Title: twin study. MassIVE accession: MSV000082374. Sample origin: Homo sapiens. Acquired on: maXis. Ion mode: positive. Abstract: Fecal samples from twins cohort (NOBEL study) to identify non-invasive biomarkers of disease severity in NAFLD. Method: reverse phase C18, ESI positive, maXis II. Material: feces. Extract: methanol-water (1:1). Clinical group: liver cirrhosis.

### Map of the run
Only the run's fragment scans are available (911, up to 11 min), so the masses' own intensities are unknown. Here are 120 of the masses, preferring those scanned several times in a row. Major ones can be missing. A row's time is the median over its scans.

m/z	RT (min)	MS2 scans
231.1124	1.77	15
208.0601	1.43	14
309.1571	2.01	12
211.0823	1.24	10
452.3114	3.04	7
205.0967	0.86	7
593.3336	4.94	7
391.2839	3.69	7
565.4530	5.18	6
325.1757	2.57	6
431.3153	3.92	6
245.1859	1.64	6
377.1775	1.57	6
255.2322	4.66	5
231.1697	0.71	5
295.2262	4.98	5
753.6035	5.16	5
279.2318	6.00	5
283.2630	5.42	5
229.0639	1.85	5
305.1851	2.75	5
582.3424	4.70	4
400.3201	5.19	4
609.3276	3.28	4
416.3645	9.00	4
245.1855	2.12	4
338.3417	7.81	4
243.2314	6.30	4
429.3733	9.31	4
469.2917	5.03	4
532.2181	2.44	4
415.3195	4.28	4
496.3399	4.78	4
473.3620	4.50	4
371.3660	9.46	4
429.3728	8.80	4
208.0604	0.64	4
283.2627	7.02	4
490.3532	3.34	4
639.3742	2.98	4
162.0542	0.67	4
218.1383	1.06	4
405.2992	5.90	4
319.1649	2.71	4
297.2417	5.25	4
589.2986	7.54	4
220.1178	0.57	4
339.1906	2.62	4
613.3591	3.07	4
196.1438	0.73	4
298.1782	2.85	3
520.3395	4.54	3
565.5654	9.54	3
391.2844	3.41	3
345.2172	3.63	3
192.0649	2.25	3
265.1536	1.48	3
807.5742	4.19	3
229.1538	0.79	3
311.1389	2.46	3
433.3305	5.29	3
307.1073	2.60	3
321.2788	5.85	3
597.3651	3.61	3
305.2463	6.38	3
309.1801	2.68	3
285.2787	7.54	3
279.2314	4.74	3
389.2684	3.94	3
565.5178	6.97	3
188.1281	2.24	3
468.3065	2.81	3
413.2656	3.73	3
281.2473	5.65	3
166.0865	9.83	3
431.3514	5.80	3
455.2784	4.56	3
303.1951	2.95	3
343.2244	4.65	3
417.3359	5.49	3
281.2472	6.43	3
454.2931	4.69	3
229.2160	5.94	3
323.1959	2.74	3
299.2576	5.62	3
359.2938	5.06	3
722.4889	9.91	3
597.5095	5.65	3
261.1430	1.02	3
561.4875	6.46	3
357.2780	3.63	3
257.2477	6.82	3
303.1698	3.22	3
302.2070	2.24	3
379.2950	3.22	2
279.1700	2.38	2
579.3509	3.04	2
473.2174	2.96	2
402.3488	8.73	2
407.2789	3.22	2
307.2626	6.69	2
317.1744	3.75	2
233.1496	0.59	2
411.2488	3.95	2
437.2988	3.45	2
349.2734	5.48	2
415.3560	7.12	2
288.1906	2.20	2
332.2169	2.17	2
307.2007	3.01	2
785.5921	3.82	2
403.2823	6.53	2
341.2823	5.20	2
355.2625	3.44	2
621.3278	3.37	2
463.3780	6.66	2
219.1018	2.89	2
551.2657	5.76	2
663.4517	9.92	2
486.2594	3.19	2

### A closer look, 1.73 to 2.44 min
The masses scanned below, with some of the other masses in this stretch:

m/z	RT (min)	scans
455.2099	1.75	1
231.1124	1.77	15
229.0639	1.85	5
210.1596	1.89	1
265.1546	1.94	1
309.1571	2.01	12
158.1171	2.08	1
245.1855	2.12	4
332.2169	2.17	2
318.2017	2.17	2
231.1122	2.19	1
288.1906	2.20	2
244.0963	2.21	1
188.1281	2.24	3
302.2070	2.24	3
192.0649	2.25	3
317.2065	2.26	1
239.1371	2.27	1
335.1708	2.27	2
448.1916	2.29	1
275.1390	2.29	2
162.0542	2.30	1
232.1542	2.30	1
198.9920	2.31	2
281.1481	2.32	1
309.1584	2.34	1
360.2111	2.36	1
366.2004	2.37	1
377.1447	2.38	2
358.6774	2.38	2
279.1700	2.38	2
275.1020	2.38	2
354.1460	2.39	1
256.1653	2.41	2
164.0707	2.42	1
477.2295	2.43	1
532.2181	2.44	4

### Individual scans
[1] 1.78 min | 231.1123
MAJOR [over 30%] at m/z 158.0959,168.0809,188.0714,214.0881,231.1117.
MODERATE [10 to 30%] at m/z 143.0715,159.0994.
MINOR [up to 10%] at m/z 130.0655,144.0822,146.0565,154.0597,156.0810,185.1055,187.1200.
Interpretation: [M+H]+ of C13H14N2O2, probably Tetrahydroharman-3-carboxylic acid, CC1NC(C(=O)O)Cc2c1[nH]c1ccccc21. Confidence 0.80. Likely class: Harmala alkaloids. A better scan would help confirm this.
Peak formulas, by exact mass: 231.1117 = C13H15N2O2+ (precursor) | 185.1055 = C12H13N2+ | 168.0809 = C12H10N+ | 158.0959 = C11H12N+ | 156.0810 = C11H10N+ | 143.0715 = C10H9N+• | 130.0655 = C9H8N+ indolylmethyl (quinolinium)
Structure candidates for C13H14N2O2 [M+H]+, most likely first: Tetrahydroharman-3-carboxylic acid, CC1NC(C(=O)O)Cc2c1[nH]c1ccccc21 0.80 | other 0.20

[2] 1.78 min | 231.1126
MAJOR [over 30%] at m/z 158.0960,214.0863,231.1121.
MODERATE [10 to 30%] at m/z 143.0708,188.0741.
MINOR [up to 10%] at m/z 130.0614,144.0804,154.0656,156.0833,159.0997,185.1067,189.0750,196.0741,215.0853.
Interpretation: [M+H]+ of C13H14N2O2, probably Tetrahydroharman-3-carboxylic acid, CC1NC(C(=O)O)Cc2c1[nH]c1ccccc21. Confidence 0.80. Likely class: Harmala alkaloids. A better scan would help confirm this.
Peak formulas, by exact mass: 231.1121 = C13H15N2O2+ (precursor) | 214.0863 = C13H12NO2+ | 196.0741 = C13H10NO+ | 185.1067 = C12H13N2+ | 158.0960 = C11H12N+ | 144.0804 = C10H10N+
Structure candidates for C13H14N2O2 [M+H]+, most likely first: Tetrahydroharman-3-carboxylic acid, CC1NC(C(=O)O)Cc2c1[nH]c1ccccc21 0.80 | other 0.20

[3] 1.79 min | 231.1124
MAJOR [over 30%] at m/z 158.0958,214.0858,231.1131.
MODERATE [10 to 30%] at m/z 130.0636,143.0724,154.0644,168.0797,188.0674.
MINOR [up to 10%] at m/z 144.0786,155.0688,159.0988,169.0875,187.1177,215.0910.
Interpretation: [M+H]+ of C13H14N2O2, probably Tetrahydroharman-3-carboxylic acid, CC1NC(C(=O)O)Cc2c1[nH]c1ccccc21. Confidence 0.80. Likely class: Harmala alkaloids. A better scan would help confirm this.
Peak formulas, by exact mass: 231.1131 = C13H15N2O2+ (precursor) | 214.0858 = C13H12NO2+ | 168.0797 = C12H10N+ | 158.0958 = C11H12N+ | 154.0644 = C11H8N+ | 143.0724 = C10H9N+• | 130.0636 = C9H8N+ indolylmethyl (quinolinium)
Structure candidates for C13H14N2O2 [M+H]+, most likely first: Tetrahydroharman-3-carboxylic acid, CC1NC(C(=O)O)Cc2c1[nH]c1ccccc21 0.80 | other 0.20

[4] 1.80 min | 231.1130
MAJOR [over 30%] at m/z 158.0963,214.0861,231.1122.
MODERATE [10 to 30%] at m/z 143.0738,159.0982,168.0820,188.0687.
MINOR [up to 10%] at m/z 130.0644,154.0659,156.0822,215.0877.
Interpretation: [M+H]+ of C13H14N2O2, probably Tetrahydroharman-3-carboxylic acid, CC1NC(C(=O)O)Cc2c1[nH]c1ccccc21. Confidence 0.79. Likely class: Harmala alkaloids. A better scan would help confirm this.
Peak formulas, by exact mass: 231.1122 = C13H15N2O2+ (precursor) | 214.0861 = C13H12NO2+ | 158.0963 = C11H12N+ | 130.0644 = C9H8N+ indolylmethyl (quinolinium)
Structure candidates for C13H14N2O2 [M+H]+, most likely first: Tetrahydroharman-3-carboxylic acid, CC1NC(C(=O)O)Cc2c1[nH]c1ccccc21 0.79 | other 0.21

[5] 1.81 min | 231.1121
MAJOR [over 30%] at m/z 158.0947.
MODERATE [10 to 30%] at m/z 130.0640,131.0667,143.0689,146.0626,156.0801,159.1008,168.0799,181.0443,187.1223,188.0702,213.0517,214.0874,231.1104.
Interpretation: Ion formula C13H15N2O2+; adduct and structure open. A better scan would help confirm this. Some main peaks are unassigned, so the spectrum may be mixed.

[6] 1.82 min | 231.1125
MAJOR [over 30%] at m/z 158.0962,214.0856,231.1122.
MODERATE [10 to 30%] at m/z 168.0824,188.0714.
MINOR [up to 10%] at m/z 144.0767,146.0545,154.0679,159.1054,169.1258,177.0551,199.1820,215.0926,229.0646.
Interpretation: [M+H]+ of C13H14N2O2, probably Tetrahydroharman-3-carboxylic acid, CC1NC(C(=O)O)Cc2c1[nH]c1ccccc21. Confidence 0.77. Likely class: Harmala alkaloids. A better scan would help confirm this.
Peak formulas, by exact mass: 231.1122 = C13H15N2O2+ (precursor) | 214.0856 = C13H12NO2+ | 158.0962 = C11H12N+
Structure candidates for C13H14N2O2 [M+H]+, most likely first: Tetrahydroharman-3-carboxylic acid, CC1NC(C(=O)O)Cc2c1[nH]c1ccccc21 0.77 | other 0.23

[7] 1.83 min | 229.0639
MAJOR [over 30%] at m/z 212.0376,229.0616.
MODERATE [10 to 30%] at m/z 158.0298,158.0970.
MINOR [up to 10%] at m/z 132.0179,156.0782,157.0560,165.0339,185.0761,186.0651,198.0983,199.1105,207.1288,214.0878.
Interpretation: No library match. No formula scored well. Neutral losses: NH3 to 212.0376.

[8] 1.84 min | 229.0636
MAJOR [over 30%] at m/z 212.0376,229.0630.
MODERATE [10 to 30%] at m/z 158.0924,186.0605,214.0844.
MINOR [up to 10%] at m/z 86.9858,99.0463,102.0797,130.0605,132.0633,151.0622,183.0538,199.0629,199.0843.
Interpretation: Ion formula probably C9H13N2O3S+. The call may need more than this one scan.

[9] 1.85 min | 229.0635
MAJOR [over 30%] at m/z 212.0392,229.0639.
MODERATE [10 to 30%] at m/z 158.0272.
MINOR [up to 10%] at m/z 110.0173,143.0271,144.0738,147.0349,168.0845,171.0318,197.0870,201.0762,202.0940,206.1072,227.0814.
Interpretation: Ion formula probably C9H13N2O3S+. The call may need more than this one scan.

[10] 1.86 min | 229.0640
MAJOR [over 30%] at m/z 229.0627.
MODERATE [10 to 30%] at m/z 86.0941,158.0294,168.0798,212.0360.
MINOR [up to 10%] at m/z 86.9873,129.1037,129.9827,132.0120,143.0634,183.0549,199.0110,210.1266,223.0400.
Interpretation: Ion formula probably C9H13N2O3S+. The call may need more than this one scan.

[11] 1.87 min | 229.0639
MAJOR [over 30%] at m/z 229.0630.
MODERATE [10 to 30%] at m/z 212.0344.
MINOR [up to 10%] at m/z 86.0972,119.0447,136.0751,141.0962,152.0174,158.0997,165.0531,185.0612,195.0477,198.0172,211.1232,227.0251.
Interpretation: Ion formula probably C9H13N2O3S+. The call may need more than this one scan.

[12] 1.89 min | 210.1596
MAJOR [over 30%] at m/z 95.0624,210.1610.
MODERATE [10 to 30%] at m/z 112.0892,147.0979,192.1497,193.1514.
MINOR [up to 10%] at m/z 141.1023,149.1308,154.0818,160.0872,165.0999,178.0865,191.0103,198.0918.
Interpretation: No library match. No formula scored well. Neutral losses: H2O to 192.1497. By mass alone: 141.1023 C7H13N2O+.

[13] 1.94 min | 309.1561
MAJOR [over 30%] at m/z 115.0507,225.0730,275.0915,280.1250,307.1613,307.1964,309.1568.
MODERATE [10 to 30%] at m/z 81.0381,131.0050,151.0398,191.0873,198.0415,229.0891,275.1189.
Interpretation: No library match. No formula scored well.

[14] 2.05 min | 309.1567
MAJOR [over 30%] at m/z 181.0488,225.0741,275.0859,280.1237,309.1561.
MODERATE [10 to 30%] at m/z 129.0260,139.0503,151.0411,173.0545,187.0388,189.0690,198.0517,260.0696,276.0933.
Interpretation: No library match. No formula scored well.

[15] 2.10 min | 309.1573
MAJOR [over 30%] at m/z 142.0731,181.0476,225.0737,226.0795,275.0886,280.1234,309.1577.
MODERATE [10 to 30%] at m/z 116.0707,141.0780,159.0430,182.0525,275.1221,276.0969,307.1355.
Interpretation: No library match. No formula scored well. By mass alone: 116.0707 C5H10NO2+.

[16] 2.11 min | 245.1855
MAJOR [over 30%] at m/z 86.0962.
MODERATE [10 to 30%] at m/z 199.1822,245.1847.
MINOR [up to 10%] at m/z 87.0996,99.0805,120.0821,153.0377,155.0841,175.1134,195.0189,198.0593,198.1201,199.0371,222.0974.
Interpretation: C12H25N2O3+; most likely C12H24N2O3 as [M+H]+. No structure assigned. Confidence 0.93. Likely class: Carboxylic acids and derivatives.
Peak formulas, by exact mass: 245.1847 = C12H25N2O3+ (precursor) | 99.0805 = C6H11O+ | 86.0962 = C5H12N+
Structure candidates for C12H24N2O3 [M+H]+, most likely first: Leucylleucine, CC(C)CC(N)C(=O)NC(CC(C)C)C(=O)O 0.26 | H-Leu-Ile-OH, CCC(C)C(NC(=O)C(N)CC(C)C)C(=O)O 0.15 | H-Ile-Leu-OH, CCC(C)C(N)C(=O)NC(CC(C)C)C(=O)O 0.07 | Isoleucylisoleucine, CCC(C)C(N)C(=O)NC(C(=O)O)C(C)CC 0.04 | other 0.48

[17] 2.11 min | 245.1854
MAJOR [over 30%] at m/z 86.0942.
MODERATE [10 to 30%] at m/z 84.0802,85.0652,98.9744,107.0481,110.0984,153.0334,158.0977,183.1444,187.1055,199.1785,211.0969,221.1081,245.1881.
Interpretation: C12H25N2O3+; most likely C12H24N2O3 as [M+H]+. No structure assigned. Some main peaks are unassigned, so the spectrum may be mixed.

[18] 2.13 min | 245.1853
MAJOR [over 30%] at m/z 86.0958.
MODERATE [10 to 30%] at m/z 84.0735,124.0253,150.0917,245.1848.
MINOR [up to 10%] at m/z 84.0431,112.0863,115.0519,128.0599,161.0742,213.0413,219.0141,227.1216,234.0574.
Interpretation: C12H25N2O3+; most likely C12H24N2O3 as [M+H]+. No structure assigned. Confidence 0.85. Likely class: Carboxylic acids and derivatives.
Peak formulas, by exact mass: 245.1848 = C12H25N2O3+ (precursor) | 86.0958 = C5H12N+ | 84.0431 = C4H6NO+
Structure candidates for C12H24N2O3 [M+H]+, most likely first: Leucylleucine, CC(C)CC(N)C(=O)NC(CC(C)C)C(=O)O 0.26 | H-Leu-Ile-OH, CCC(C)C(NC(=O)C(N)CC(C)C)C(=O)O 0.10 | 2-(2-aminohexanoylamino)-4-methylpentanoic acid, CCCCC(N)C(=O)NC(CC(C)C)C(=O)O 0.05 | H-Ile-Leu-OH, CCC(C)C(N)C(=O)NC(CC(C)C)C(=O)O 0.04 | other 0.55

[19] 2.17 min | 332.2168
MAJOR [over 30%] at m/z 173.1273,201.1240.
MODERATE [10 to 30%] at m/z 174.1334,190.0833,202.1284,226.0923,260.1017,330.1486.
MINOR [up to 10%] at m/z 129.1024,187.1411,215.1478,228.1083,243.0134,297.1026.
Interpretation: Ion formula probably C15H30N3O5+. Confidence 0.55.
Peak formulas, by exact mass: 173.1273 = C8H17N2O2+ | 129.1024 = C6H13N2O+
Structure candidates for C15H29N3O5 [M+H]+, most likely first: Thr-Val-Ile, CCC(C)C(NC(=O)C(NC(=O)C(N)C(C)O)C(C)C)C(=O)O 0.14 | Ser-Ile-Ile, CCC(C)C(NC(=O)C(NC(=O)C(N)CO)C(C)CC)C(=O)O 0.10 | Thr-Val-Leu, CC(C)CC(NC(=O)C(NC(=O)C(N)C(C)O)C(C)C)C(=O)O 0.10 | Ser-Leu-Ile, CCC(C)C(NC(=O)C(CC(C)C)NC(=O)C(N)CO)C(=O)O 0.05 | Ser-Ile-Leu, CCC(C)C(NC(=O)C(N)CO)C(=O)NC(CC(C)C)C(=O)O 0.03 | other 0.58

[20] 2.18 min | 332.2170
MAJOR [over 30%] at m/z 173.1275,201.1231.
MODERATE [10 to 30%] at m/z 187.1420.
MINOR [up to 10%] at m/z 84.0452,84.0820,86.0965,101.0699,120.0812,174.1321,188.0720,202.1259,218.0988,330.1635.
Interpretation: Ion formula C15H30N3O5+; adduct and structure open. A better scan would help confirm this. Confidence 0.96.
Peak formulas, by exact mass: 201.1231 = C9H17N2O3+ | 173.1275 = C8H17N2O2+ | 120.0812 = C8H10N+ | 101.0699 = C4H9N2O+ | 86.0965 = C5H12N+
Structure candidates for C15H29N3O5 [M+H]+, most likely first: Ser-Leu-Leu, CC(C)CC(NC(=O)C(CC(C)C)NC(=O)C(N)CO)C(=O)O 0.13 | Thr-Val-Ile, CCC(C)C(NC(=O)C(NC(=O)C(N)C(C)O)C(C)C)C(=O)O 0.13 | Ser-Ile-Ile, CCC(C)C(NC(=O)C(NC(=O)C(N)CO)C(C)CC)C(=O)O 0.13 | Thr-Val-Leu, CC(C)CC(NC(=O)C(NC(=O)C(N)C(C)O)C(C)C)C(=O)O 0.05 | Ser-Leu-Ile, CCC(C)C(NC(=O)C(CC(C)C)NC(=O)C(N)CO)C(=O)O 0.05 | other 0.51

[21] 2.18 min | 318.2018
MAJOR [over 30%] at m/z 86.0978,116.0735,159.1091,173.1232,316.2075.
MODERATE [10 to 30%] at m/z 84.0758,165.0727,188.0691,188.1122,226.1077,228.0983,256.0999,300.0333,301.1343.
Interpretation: Ion formula C14H28N3O5+; adduct and structure open. A better scan would help confirm this. Some main peaks are unassigned, so the spectrum may be mixed.

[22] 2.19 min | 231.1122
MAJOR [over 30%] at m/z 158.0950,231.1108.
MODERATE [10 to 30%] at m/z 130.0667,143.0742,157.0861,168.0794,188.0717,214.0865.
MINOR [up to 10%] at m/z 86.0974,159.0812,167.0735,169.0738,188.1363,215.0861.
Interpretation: Ion formula C13H15N2O2+; adduct and structure open. Confidence 1.00.
Peak formulas, by exact mass: 231.1108 = C13H15N2O2+ (precursor) | 168.0794 = C12H10N+ | 158.0950 = C11H12N+
Structure candidates for C13H14N2O2 [M+H]+, most likely first: Tetrahydroharman-3-carboxylic acid, CC1NC(C(=O)O)Cc2c1[nH]c1ccccc21 0.25 | other 0.75

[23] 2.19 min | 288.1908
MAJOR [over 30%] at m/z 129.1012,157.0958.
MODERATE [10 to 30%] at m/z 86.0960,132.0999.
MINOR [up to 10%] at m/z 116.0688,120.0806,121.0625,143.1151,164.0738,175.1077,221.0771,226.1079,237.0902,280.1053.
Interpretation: Ion formula probably C13H26N3O4+. A better scan would help confirm this. Confidence 0.78.
Peak formulas, by exact mass: 175.1077 = C7H15N2O3+ | 157.0958 = C7H13N2O2+ | 129.1012 = C6H13N2O+ | 120.0806 = C8H10N+ | 86.0960 = C5H12N+
Structure candidates for C13H25N3O4 [M+H]+, most likely first: Gly-Val-Leu, CC(C)CC(NC(=O)C(NC(=O)CN)C(C)C)C(=O)O 0.07 | Gly-Val-Ile, CCC(C)C(NC(=O)C(NC(=O)CN)C(C)C)C(=O)O 0.07 | Val-Gly-Ile, CCC(C)C(NC(=O)CNC(=O)C(N)C(C)C)C(=O)O 0.04 | Gly-Ile-Val, CCC(C)C(NC(=O)CN)C(=O)NC(C(=O)O)C(C)C 0.03 | other 0.79

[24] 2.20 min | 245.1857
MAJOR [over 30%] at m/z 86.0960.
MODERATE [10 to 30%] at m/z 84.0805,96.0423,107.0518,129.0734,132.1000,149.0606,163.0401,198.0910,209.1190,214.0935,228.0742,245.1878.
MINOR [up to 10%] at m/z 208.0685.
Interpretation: C12H25N2O3+; most likely C12H24N2O3 as [M+H]+. No structure assigned.

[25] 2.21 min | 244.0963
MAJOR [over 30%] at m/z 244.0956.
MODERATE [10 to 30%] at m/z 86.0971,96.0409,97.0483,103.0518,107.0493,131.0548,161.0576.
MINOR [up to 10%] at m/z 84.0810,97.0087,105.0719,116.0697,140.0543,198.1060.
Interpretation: Ion formula probably C14H14NO3+.

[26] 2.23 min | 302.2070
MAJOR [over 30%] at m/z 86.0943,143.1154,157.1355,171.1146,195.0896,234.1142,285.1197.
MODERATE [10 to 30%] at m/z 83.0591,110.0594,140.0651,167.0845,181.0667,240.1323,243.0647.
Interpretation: Ion formula C14H28N3O4+; adduct and structure open. A better scan would help confirm this. Some main peaks are unassigned, so the spectrum may be mixed.

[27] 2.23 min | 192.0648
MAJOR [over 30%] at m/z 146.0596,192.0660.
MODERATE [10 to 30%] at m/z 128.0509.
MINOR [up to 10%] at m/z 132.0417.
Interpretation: C10H10NO3+; most likely C10H9NO3 as [M+H]+. No structure assigned. A better scan would help confirm this. Confidence 0.93.
Peak formulas, by exact mass: 192.0660 = C10H10NO3+ (precursor) | 146.0596 = C9H8NO+
Structure candidates for C10H9NO3 [M+H]+, most likely first: (2-oxo-2,3-dihydro-1H-indol-3-yl)acetic acid, O=C(O)CC1C(O)=Nc2ccccc21 0.20 | 3-oxo-2,4-dihydro-1H-quinoline-2-carboxylic acid, O=C(O)C1Nc2ccccc2CC1=O 0.06 | 2-oxo-1,2,3,4-tetrahydroquinoline-4-carboxylic acid, O=C(O)C1CC(O)=Nc2ccccc21 0.03 | 5-hydroxyindole-3-acetic acid, O=C(O)Cc1c[nH]c2ccc(O)cc12 0.03 | other 0.68

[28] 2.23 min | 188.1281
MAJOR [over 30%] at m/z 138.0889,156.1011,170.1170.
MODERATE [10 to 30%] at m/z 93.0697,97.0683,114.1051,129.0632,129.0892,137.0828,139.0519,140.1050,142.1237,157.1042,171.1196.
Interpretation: C9H18NO3+; most likely C9H17NO3 as [M+H]+. No structure assigned. Confidence 0.87.
Peak formulas, by exact mass: 170.1170 = C9H16NO2+ | 156.1011 = C8H14NO2+ | 137.0828 = C8H11NO+• | 93.0697 = C7H9+

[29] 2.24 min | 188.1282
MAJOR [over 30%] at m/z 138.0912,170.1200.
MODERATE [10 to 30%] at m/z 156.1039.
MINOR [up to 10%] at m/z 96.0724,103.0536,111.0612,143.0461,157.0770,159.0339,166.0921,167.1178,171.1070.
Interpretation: Ion formula probably C9H18NO3+.

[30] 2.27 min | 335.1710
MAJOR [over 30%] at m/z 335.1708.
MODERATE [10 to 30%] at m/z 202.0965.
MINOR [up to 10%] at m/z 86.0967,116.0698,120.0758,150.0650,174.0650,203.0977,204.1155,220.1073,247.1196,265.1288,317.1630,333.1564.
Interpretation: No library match. Tentative formulas, best first: C16H23N4O4+ 0.46. By mass alone: 116.0698 C5H10NO2+, 86.0967 C5H12N+. Commonly read as 86.0967 (leucine or isoleucine immonium), though other structures fit.

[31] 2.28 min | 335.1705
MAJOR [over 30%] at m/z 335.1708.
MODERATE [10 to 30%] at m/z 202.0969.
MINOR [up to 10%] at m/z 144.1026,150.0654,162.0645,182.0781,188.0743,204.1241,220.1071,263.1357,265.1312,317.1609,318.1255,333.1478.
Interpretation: Ion formula probably C16H23N4O4+.

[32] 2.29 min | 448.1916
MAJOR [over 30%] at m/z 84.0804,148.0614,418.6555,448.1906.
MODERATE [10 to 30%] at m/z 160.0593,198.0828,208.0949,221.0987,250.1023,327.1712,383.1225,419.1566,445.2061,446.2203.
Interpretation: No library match. No formula scored well. By mass alone: 84.0804 C5H10N+. Commonly read as 84.0804 (lysine or pipecolate immonium), though other structures fit.

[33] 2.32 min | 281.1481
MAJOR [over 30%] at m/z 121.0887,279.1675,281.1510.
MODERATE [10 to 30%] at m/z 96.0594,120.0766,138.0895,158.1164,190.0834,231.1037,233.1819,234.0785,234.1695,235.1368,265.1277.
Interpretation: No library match. No formula scored well. Neutral losses: C3H9NO2 to 190.0834.

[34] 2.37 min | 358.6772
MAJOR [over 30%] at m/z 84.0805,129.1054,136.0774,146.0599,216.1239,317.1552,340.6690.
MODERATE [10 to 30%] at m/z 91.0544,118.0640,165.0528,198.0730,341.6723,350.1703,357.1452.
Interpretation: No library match. No formula scored well. By mass alone: 118.0640 C8H8N+, 91.0544 C7H7+, 84.0805 C5H10N+. Commonly read as 91.0544 (benzyl or tropylium), 84.0805 (lysine or pipecolate immonium), though other structures fit.

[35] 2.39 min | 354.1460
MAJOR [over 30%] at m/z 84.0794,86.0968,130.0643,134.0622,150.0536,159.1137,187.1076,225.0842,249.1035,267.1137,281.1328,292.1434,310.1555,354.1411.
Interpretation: Ion formula probably C19H20N3O4+. A better scan would help confirm this.

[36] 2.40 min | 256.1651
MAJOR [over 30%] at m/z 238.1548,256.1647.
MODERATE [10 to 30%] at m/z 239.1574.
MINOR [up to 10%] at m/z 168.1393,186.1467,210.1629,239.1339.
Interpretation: Ion formula probably C12H22N3O3+. This ion alone may not settle the call. Confidence 0.88.
Peak formulas, by exact mass: 256.1647 = C12H22N3O3+ (precursor) | 238.1548 = C12H20N3O2+

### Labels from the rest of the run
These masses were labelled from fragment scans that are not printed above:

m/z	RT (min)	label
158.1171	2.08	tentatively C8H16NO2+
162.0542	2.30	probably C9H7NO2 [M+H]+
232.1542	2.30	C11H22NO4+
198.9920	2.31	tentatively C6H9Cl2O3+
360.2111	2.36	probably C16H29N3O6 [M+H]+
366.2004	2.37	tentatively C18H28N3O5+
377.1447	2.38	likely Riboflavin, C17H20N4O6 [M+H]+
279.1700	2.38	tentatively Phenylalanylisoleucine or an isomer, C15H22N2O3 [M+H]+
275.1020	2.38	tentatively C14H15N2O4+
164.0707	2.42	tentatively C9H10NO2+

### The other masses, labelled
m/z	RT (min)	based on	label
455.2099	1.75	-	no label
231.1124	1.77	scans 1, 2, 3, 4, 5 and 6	likely Tetrahydroharman-3-carboxylic acid, C13H14N2O2 [M+H]+
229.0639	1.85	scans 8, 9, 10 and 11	tentatively C9H13N2O3S+
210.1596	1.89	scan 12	no label
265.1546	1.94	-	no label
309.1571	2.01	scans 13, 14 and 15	no label
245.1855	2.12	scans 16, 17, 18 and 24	probably C12H24N2O3 [M+H]+
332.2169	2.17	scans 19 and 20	tentatively C15H30N3O5+
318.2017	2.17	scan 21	probably C14H28N3O5+ (the spectrum may be mixed)
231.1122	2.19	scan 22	C13H15N2O2+
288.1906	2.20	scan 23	tentatively C13H26N3O4+
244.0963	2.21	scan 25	tentatively C14H14NO3+
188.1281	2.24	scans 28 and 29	probably C9H17NO3 [M+H]+
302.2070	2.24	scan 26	probably C14H28N3O4+ (the spectrum may be mixed)
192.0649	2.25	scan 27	probably C10H9NO3 [M+H]+
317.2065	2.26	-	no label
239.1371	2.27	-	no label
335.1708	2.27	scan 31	tentatively C16H23N4O4+
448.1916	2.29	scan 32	no label
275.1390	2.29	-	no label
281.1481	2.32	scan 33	no label
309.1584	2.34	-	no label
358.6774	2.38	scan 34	no label
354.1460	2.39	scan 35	tentatively C19H20N3O4+
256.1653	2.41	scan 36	tentatively C12H22N3O3+
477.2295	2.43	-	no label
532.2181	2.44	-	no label